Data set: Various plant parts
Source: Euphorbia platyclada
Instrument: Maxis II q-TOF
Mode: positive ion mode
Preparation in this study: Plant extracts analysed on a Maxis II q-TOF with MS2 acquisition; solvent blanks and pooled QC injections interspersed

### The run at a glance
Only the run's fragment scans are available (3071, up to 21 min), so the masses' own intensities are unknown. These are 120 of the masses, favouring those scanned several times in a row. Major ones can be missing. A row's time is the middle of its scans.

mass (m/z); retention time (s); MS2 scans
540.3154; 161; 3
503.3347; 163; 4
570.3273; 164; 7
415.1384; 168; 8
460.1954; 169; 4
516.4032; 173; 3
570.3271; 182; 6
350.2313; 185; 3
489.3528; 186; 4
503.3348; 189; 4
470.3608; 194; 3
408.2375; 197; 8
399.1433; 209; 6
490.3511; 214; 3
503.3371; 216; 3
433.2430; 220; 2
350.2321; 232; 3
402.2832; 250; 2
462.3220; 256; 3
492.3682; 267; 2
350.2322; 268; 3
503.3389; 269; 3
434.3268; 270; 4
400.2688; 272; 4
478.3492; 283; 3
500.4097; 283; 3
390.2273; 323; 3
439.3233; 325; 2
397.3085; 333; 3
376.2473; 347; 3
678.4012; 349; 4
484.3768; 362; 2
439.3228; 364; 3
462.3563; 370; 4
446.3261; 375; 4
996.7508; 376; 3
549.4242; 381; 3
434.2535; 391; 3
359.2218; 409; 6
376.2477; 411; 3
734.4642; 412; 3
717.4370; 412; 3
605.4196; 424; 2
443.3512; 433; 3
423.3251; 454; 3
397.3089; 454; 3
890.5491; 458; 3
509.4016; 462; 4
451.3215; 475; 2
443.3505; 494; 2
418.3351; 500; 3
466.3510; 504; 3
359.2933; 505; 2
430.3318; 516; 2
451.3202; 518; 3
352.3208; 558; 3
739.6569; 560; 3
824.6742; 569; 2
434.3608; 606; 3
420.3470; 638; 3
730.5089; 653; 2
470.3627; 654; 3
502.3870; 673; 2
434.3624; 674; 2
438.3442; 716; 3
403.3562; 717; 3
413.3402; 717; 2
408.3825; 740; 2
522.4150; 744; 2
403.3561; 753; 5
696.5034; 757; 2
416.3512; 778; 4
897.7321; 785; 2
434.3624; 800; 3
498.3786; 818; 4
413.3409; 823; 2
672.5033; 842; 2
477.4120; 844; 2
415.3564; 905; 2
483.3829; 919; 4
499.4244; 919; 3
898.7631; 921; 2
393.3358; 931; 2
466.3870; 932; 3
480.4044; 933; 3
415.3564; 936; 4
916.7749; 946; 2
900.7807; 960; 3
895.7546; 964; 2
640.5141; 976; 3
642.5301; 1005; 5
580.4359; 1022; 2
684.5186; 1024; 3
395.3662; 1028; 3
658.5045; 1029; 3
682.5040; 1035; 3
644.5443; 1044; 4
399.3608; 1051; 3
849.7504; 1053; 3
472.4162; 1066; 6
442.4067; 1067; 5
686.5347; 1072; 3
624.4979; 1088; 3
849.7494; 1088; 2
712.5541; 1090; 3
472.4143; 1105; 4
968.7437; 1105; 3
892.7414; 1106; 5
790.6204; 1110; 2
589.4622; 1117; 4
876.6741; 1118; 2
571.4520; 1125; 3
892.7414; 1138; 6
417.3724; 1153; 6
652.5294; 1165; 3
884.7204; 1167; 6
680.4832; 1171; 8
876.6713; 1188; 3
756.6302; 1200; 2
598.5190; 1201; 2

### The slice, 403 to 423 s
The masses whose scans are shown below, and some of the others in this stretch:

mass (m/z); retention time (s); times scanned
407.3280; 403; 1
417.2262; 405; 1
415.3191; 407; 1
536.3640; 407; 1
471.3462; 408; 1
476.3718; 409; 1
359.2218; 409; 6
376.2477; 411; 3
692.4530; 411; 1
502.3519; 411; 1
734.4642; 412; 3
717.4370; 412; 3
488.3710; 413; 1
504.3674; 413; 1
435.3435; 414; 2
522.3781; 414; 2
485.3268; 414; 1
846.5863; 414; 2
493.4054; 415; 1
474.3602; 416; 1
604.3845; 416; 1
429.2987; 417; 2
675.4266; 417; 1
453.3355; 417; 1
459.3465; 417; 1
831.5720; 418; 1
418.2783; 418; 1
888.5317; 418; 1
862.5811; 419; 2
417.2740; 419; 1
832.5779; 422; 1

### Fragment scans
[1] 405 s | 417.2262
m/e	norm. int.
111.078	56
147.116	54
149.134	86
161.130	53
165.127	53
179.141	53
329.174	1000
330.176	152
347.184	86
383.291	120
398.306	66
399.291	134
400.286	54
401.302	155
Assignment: Ion formula probably C24H33O6+. Confidence 0.59.
Fragment ions:
- 147.116 C11H15+
- 165.127 C11H17O+
- 179.141 C12H19O+
- 329.174 C20H25O4+ loss of C4H8O2
- 347.184 C20H27O5+ loss of C4H6O

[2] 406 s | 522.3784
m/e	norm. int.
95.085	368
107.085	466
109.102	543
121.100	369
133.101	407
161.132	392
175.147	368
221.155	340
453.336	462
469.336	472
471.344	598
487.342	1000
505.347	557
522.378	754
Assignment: Composition C30H52NO6+; not identified further. Confidence 0.97.
Fragment ions:
- 95.085 C7H11+
- 107.085 C8H11+
- 109.102 C8H13+
- 175.147 C13H19+
- 221.155 C14H21O2+
- 487.342 C30H47O5+ loss of H2O + NH3
- 505.347 C30H49O6+ loss of NH3
- 522.378 precursor

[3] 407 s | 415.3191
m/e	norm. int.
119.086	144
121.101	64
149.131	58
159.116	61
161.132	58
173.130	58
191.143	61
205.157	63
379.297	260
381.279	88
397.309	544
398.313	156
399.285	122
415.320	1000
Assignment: Composition C27H43O3+; not identified further. Confidence 0.94.
Fragment ions:
- 119.086 C9H11+
- 159.116 C12H15+
- 173.130 C13H17+
- 191.143 C13H19O+
- 205.157 C14H21O+
- 379.297 C27H39O+ loss of 2 H2O
- 381.279 C26H37O2+
- 397.309 C27H41O2+ loss of H2O
- 399.285 C26H39O3+ loss of CH4
- 415.320 precursor

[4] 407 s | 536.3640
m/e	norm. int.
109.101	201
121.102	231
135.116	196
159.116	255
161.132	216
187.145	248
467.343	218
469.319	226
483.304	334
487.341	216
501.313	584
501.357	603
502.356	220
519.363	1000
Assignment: No confident formula. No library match.

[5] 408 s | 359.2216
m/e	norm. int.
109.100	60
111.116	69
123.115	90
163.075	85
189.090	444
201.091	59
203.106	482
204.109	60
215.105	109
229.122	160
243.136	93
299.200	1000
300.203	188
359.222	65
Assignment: Likely formula C22H30O4 ([M+H]+, ion C22H31O4+). Confidence 0.91.
Fragment ions:
- 109.100 C8H13+
- 111.116 C8H15+
- 123.115 C9H15+
- 163.075 C10H11O2+
- 189.090 C12H13O2+
- 201.091 C13H13O2+
- 203.106 C13H15O2+
- 215.105 C14H15O2+
- 229.122 C15H17O2+
- 243.136 C16H19O2+
- 299.200 C20H27O2+ loss of C2H4O2
- 359.222 precursor
Candidates, with the chance of each:
- CC(=O)OC1CC2C(C)C3=CC(=O)OC3=CC2C2(C)CCCC(C)(C)C12 as [M+H]+ 0.10
- CC(=O)OC1CCC2(C)C3CC4OC(=O)C(C)=C4C=C3CCC2C1(C)C as [M+H]+ 0.05
- CC(=O)OCC1(C)CCCC2(C)C3CC4(O)OC(=O)C=C4C(C)C3CCC12 as [M+H-H2O]+ 0.03
- not listed 0.82

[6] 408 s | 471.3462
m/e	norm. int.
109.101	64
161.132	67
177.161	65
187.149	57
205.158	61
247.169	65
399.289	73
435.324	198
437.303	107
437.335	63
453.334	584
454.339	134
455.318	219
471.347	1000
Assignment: Composition C30H47O4+; not identified further. Confidence 1.00.
Fragment ions:
- 109.101 C8H13+
- 187.149 C14H19+
- 205.158 C14H21O+
- 247.169 C16H23O2+
- 399.289 C26H39O3+ loss of C4H8O
- 435.324 C30H43O2+ loss of 2 H2O
- 437.303 C29H41O3+
- 453.334 C30H45O3+ loss of H2O
- 455.318 C29H43O4+ loss of CH4
- 471.347 precursor

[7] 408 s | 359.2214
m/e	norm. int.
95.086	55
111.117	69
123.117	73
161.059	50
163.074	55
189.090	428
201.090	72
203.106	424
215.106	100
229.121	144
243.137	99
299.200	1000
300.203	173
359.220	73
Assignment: Likely formula C22H30O4 ([M+H]+, ion C22H31O4+). Confidence 0.91.
Fragment ions:
- 95.086 C7H11+
- 111.117 C8H15+
- 123.117 C9H15+
- 161.059 C10H9O2+
- 163.074 C10H11O2+
- 189.090 C12H13O2+
- 201.090 C13H13O2+
- 203.106 C13H15O2+
- 215.106 C14H15O2+
- 229.121 C15H17O2+
- 243.137 C16H19O2+
- 299.200 C20H27O2+ loss of C2H4O2
- 359.220 precursor
Candidates, with the chance of each:
- CC(=O)OC1CC2C(C)C3=CC(=O)OC3=CC2C2(C)CCCC(C)(C)C12 as [M+H]+ 0.10
- CC(=O)OC1CCC2(C)C3CC4OC(=O)C(C)=C4C=C3CCC2C1(C)C as [M+H]+ 0.05
- CC(=O)OCC1(C)CCCC2(C)C3CC4(O)OC(=O)C=C4C(C)C3CCC12 as [M+H-H2O]+ 0.03
- not listed 0.82

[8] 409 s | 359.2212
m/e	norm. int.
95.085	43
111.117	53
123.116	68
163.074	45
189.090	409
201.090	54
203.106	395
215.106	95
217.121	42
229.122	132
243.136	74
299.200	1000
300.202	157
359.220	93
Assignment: Likely formula C22H30O4 ([M+H]+, ion C22H31O4+). Confidence 0.91.
Fragment ions:
- 95.085 C7H11+
- 111.117 C8H15+
- 123.116 C9H15+
- 163.074 C10H11O2+
- 189.090 C12H13O2+
- 201.090 C13H13O2+
- 203.106 C13H15O2+
- 215.106 C14H15O2+
- 217.121 C14H17O2+
- 229.122 C15H17O2+
- 243.136 C16H19O2+
- 299.200 C20H27O2+ loss of C2H4O2
- 359.220 precursor
Candidates, with the chance of each:
- CC(=O)OC1CC2C(C)C3=CC(=O)OC3=CC2C2(C)CCCC(C)(C)C12 as [M+H]+ 0.10
- CC(=O)OC1CCC2(C)C3CC4OC(=O)C(C)=C4C=C3CCC2C1(C)C as [M+H]+ 0.05
- CC(=O)OCC1(C)CCCC2(C)C3CC4(O)OC(=O)C=C4C(C)C3CCC12 as [M+H-H2O]+ 0.03
- not listed 0.82

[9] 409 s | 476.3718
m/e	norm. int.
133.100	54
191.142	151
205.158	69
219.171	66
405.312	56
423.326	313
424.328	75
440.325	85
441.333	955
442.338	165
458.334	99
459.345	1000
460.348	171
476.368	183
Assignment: Likely formula C29H46O4 ([M+NH4]+, ion C29H50NO4+). Confidence 0.92.
Fragment ions:
- 191.142 C13H19O+
- 205.158 C14H21O+
- 219.171 C15H23O+
- 405.312 C29H41O+
- 423.326 C29H43O2+ loss of 2 H2O + NH3
- 441.333 C29H45O3+ loss of H2O + NH3
- 459.345 C29H47O4+ loss of NH3
- 476.368 precursor

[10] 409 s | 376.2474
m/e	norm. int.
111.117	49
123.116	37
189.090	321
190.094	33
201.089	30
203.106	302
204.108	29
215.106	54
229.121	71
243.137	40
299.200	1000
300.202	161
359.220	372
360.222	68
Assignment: Elutes with scan 5, and together they fit one molecule, C22H30O4, as [M+H]+ there and [M+NH4]+ here. The ion is then C22H34NO4+.
Fragment ions:
- 111.117 C8H15+
- 189.090 C12H13O2+
- 203.106 C13H15O2+
- 215.106 C14H15O2+
- 229.121 C15H17O2+
- 299.200 C20H27O2+ loss of C2H7NO2
- 359.220 C22H31O4+ loss of NH3
Candidates for C22H30O4 [M+NH4]+, with the chance of each:
- CC(=O)OC1CC2C(C)C3=CC(=O)OC3=CC2C2(C)CCCC(C)(C)C12 0.13
- not listed 0.87

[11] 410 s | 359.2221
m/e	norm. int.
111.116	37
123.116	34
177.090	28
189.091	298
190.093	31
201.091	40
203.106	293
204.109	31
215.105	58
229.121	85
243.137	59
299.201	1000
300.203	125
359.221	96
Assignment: Likely formula C22H30O4 ([M+H]+, ion C22H31O4+). Confidence 0.91.
Fragment ions:
- 189.091 C12H13O2+
- 203.106 C13H15O2+
- 215.105 C14H15O2+
- 229.121 C15H17O2+
- 243.137 C16H19O2+
- 299.201 C20H27O2+ loss of C2H4O2
- 359.221 precursor
Candidates, with the chance of each:
- CC(=O)OC1CC2C(C)C3=CC(=O)OC3=CC2C2(C)CCCC(C)(C)C12 as [M+H]+ 0.10
- CC(=O)OC1CCC2(C)C3CC4OC(=O)C(C)=C4C=C3CCC2C1(C)C as [M+H]+ 0.05
- CC(=O)OCC1(C)CCCC2(C)C3CC4(O)OC(=O)C=C4C(C)C3CCC12 as [M+H-H2O]+ 0.03
- not listed 0.82

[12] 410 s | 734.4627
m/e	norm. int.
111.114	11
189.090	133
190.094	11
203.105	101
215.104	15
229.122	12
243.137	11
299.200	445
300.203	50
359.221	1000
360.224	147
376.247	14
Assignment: Appears at about the same time as scan 5, and the two masses fit one molecule, C22H30O4, as [M+H]+ there and [2M+NH4]+ here. That would make the ion C44H64NO8+.
Fragment ions:
- 189.090 C12H13O2+
- 203.105 C13H15O2+
- 299.200 C20H27O2+
- 359.221 C22H31O4+

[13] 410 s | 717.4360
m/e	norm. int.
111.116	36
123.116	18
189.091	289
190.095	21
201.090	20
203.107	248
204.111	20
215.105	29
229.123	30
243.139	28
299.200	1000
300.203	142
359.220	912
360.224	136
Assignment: Elutes with scan 5, and the two masses fit one molecule, C22H30O4, as [M+H]+ there and [2M+H]+ here. The ion is then C44H61O8+.
Fragment ions:
- 189.091 C12H13O2+
- 203.107 C13H15O2+
- 299.200 C20H27O2+
- 359.220 C22H31O4+

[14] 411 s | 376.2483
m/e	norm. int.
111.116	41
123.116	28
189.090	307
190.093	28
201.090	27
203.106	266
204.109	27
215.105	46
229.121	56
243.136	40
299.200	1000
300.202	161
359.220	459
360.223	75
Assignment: Comes out with scan 5, and the two masses fit one molecule, C22H30O4, as [M+H]+ there and [M+NH4]+ here. That would make the ion C22H34NO4+.
Fragment ions:
- 111.116 C8H15+
- 189.090 C12H13O2+
- 203.106 C13H15O2+
- 215.105 C14H15O2+
- 229.121 C15H17O2+
- 243.136 C16H19O2+
- 299.200 C20H27O2+ loss of C2H7NO2
- 359.220 C22H31O4+ loss of NH3

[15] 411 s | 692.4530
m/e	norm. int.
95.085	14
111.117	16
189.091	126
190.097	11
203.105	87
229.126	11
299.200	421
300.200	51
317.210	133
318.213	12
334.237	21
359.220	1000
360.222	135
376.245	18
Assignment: Formula candidates: C35H67NO10P+, score 0.19; C37H67NNaO7S+, score 0.11. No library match.

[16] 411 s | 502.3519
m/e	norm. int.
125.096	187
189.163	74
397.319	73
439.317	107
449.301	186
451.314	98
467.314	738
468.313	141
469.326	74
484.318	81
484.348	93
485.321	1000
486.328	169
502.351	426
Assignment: Likely formula C30H44O5 ([M+NH4]+, ion C30H48NO5+). Confidence 0.82.
Fragment ions:
- 125.096 C8H13O+
- 439.317 C29H43O3+ loss of CH5NO2
- 449.301 C30H41O3+ loss of 2 H2O + NH3
- 467.314 C30H43O4+ loss of H2O + NH3
- 468.313 C29H42NO4+
- 485.321 C30H45O5+ loss of NH3
- 502.351 precursor

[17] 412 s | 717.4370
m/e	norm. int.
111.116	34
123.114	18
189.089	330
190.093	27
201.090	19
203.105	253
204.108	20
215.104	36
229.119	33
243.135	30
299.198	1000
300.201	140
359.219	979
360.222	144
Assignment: Elutes with scan 5, and the two masses fit one molecule, C22H30O4, as [M+H]+ there and [2M+H]+ here. The ion is then C44H61O8+.
Fragment ions:
- 189.089 C12H13O2+
- 203.105 C13H15O2+
- 299.198 C20H27O2+
- 359.219 C22H31O4+

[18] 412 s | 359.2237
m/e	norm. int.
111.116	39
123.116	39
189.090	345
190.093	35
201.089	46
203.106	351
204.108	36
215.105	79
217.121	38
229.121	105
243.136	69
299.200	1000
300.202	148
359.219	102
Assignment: Likely formula C22H30O4 ([M+H]+, ion C22H31O4+). Confidence 0.91.
Fragment ions:
- 189.090 C12H13O2+
- 201.089 C13H13O2+
- 203.106 C13H15O2+
- 215.105 C14H15O2+
- 229.121 C15H17O2+
- 243.136 C16H19O2+
- 299.200 C20H27O2+ loss of C2H4O2
- 359.219 precursor
Candidates, with the chance of each:
- CC(=O)OC1CC2C(C)C3=CC(=O)OC3=CC2C2(C)CCCC(C)(C)C12 as [M+H]+ 0.10
- CC(=O)OC1CCC2(C)C3CC4OC(=O)C(C)=C4C=C3CCC2C1(C)C as [M+H]+ 0.05
- CC(=O)OCC1(C)CCCC2(C)C3CC4(O)OC(=O)C=C4C(C)C3CCC12 as [M+H-H2O]+ 0.03
- not listed 0.82

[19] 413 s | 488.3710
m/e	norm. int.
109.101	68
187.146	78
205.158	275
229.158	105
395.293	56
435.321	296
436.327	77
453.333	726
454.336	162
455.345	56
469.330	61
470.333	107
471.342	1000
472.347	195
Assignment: Likely formula C30H46O4 ([M+NH4]+, ion C30H50NO4+). Confidence 0.96.
Fragment ions:
- 109.101 C8H13+
- 187.146 C14H19+
- 205.158 C14H21O+
- 229.158 C16H21O+
- 395.293 C27H39O2+
- 435.321 C30H43O2+ loss of 2 H2O + NH3
- 453.333 C30H45O3+ loss of H2O + NH3
- 471.342 C30H47O4+ loss of NH3

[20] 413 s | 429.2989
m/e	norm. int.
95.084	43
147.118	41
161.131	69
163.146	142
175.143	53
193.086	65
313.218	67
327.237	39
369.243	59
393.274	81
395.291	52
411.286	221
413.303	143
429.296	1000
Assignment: Ion formula probably C27H41O4+. Confidence 0.57.
Fragment ions:
- 95.084 C7H11+
- 147.118 C11H15+
- 163.146 C12H19+
- 193.086 C11H13O3+
- 313.218 C21H29O2+
- 369.243 C24H33O3+ loss of C3H8O
- 393.274 C27H37O2+ loss of 2 H2O
- 411.286 C27H39O3+ loss of H2O
- 429.296 precursor

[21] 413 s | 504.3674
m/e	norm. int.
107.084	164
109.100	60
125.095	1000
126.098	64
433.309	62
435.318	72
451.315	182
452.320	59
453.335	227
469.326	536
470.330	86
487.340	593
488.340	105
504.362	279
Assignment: Likely formula C30H46O5 ([M+NH4]+, ion C30H50NO5+). Confidence 0.91.
Fragment ions:
- 107.084 C8H11+
- 109.100 C8H13+
- 125.095 C8H13O+
- 433.309 C30H41O2+
- 451.315 C30H43O3+ loss of 2 H2O + NH3
- 469.326 C30H45O4+ loss of H2O + NH3
- 487.340 C30H47O5+ loss of NH3
- 488.340 C29H46NO5+ loss of CH4
- 504.362 precursor

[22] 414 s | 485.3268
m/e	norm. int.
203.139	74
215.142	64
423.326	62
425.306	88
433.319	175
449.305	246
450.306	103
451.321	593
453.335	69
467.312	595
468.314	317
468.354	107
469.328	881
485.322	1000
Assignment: Composition C30H45O5+; not identified further.

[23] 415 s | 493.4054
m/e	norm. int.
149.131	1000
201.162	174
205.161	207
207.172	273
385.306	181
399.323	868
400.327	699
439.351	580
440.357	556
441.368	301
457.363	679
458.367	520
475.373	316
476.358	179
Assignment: Mass differences fit H2O + NH3 to 458.367. No confident formula. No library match.

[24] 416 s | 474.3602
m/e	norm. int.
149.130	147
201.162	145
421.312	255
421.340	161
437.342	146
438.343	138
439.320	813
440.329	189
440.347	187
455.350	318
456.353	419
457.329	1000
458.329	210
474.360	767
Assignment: Ion formula probably C29H48NO4+. Confidence 0.78.
Fragment ions:
- 201.162 C15H21+
- 421.312 C29H41O2+ loss of 2 H2O + NH3
- 439.320 C29H43O3+ loss of H2O + NH3
- 457.329 C29H45O4+ loss of NH3
- 458.329 C28H44NO4+ loss of CH4
- 474.360 precursor

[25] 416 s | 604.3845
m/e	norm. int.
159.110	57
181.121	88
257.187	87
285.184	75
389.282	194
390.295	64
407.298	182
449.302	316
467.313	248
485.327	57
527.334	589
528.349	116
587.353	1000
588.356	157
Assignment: Ion formula probably C34H54NO8+. Confidence 0.57.
Fragment ions:
- 181.121 C11H17O2+
- 257.187 C18H25O+
- 285.184 C19H25O2+
- 467.313 C30H43O4+
- 485.327 C30H45O5+
- 527.334 C32H47O6+ loss of C2H7NO2
- 528.349 C28H50NO8+ loss of C6H4
- 587.353 C34H51O8+ loss of NH3

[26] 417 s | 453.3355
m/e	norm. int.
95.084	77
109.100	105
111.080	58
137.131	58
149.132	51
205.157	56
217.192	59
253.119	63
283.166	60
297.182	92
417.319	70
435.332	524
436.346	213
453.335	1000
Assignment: Ion formula probably C30H45O3+.

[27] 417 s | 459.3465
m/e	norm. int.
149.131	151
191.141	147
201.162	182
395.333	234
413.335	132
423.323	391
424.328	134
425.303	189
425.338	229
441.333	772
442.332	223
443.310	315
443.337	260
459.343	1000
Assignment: Ion formula probably C29H47O4+. Another ion of the same compound would help confirm this. Confidence 0.70.
Fragment ions:
- 191.141 C13H19O+
- 201.162 C15H21+
- 395.333 C28H43O+ loss of CH2O2 + H2O
- 423.323 C29H43O2+ loss of 2 H2O
- 425.303 C28H41O3+
- 441.333 C29H45O3+ loss of H2O
- 443.310 C28H43O4+ loss of CH4
- 459.343 precursor

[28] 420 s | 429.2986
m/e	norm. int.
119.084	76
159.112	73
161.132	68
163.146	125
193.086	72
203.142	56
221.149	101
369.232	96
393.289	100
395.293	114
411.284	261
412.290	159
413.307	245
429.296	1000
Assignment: Composition C27H41O4+; not identified further. This scan alone may not settle the call.

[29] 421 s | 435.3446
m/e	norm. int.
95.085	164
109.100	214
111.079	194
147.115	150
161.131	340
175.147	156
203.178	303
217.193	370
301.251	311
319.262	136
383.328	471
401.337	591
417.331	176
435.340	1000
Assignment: Composition C27H47O4+; not identified further. Confidence 1.00.
Fragment ions:
- 95.085 C7H11+
- 109.100 C8H13+
- 111.079 C7H11O+
- 147.115 C11H15+
- 175.147 C13H19+
- 301.251 C21H33O+
- 319.262 C21H35O2+
- 417.331 C27H45O3+ loss of H2O

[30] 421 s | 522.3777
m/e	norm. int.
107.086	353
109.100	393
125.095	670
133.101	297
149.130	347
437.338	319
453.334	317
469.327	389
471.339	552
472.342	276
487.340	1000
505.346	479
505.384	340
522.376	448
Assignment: Ion formula probably C30H52NO6+. Confidence 0.66.
Fragment ions:
- 107.086 C8H11+
- 109.100 C8H13+
- 125.095 C8H13O+
- 469.327 C30H45O4+ loss of 2 H2O + NH3
- 472.342 C29H46NO4+
- 487.340 C30H47O5+ loss of H2O + NH3
- 505.346 C30H49O6+ loss of NH3
- 522.376 precursor

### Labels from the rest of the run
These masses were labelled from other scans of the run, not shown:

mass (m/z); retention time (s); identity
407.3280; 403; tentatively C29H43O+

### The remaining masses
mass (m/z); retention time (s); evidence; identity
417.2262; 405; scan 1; tentatively C24H33O6+
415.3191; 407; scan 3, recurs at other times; C27H43O3+ (perhaps background, or a peak's tail)
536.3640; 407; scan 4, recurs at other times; no label (perhaps background, or a peak's tail)
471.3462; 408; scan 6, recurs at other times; C30H47O4+ (perhaps background, or a peak's tail)
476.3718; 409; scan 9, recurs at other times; probably C29H46O4 [M+NH4]+ (perhaps background, or a peak's tail)
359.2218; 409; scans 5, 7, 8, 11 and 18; probably C22H30O4 [M+H]+
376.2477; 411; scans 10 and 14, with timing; probably [M+NH4]+ of the molecule that gives 359.2218 (C22H30O4)
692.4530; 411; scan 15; no label
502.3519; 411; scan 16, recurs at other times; probably C30H44O5 [M+NH4]+ (perhaps background, or a peak's tail)
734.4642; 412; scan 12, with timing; probably [2M+NH4]+ of the molecule that gives 359.2218 (C22H30O4)
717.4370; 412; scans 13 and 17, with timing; probably [2M+H]+ of the molecule that gives 359.2218 (C22H30O4)
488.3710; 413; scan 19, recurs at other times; probably C30H46O4 [M+NH4]+ (perhaps background, or a peak's tail)
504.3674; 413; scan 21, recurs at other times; probably C30H46O5 [M+NH4]+ (perhaps background, or a peak's tail)
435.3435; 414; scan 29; C27H47O4+
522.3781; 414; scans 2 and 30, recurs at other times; C30H52NO6+ (perhaps background, or a peak's tail)
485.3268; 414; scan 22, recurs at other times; probably C30H45O5+ (perhaps background, or a peak's tail)
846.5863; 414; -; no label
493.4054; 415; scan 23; no label
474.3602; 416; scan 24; tentatively C29H48NO4+
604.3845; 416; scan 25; tentatively C34H54NO8+
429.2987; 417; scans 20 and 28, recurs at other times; tentatively C27H41O4+ (perhaps background, or a peak's tail)
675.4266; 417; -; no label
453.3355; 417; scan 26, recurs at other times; tentatively C30H45O3+ (perhaps background, or a peak's tail)
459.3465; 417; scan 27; tentatively C29H47O4+
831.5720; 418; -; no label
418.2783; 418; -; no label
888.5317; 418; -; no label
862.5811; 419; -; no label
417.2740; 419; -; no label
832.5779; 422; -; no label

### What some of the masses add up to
- At 409 s, 4 masses probably come from one molecule, C22H30O4: 359.2218 [M+H]+, 376.2477 [M+NH4]+, 717.4370 [2M+H]+ and 734.4642 [2M+NH4]+.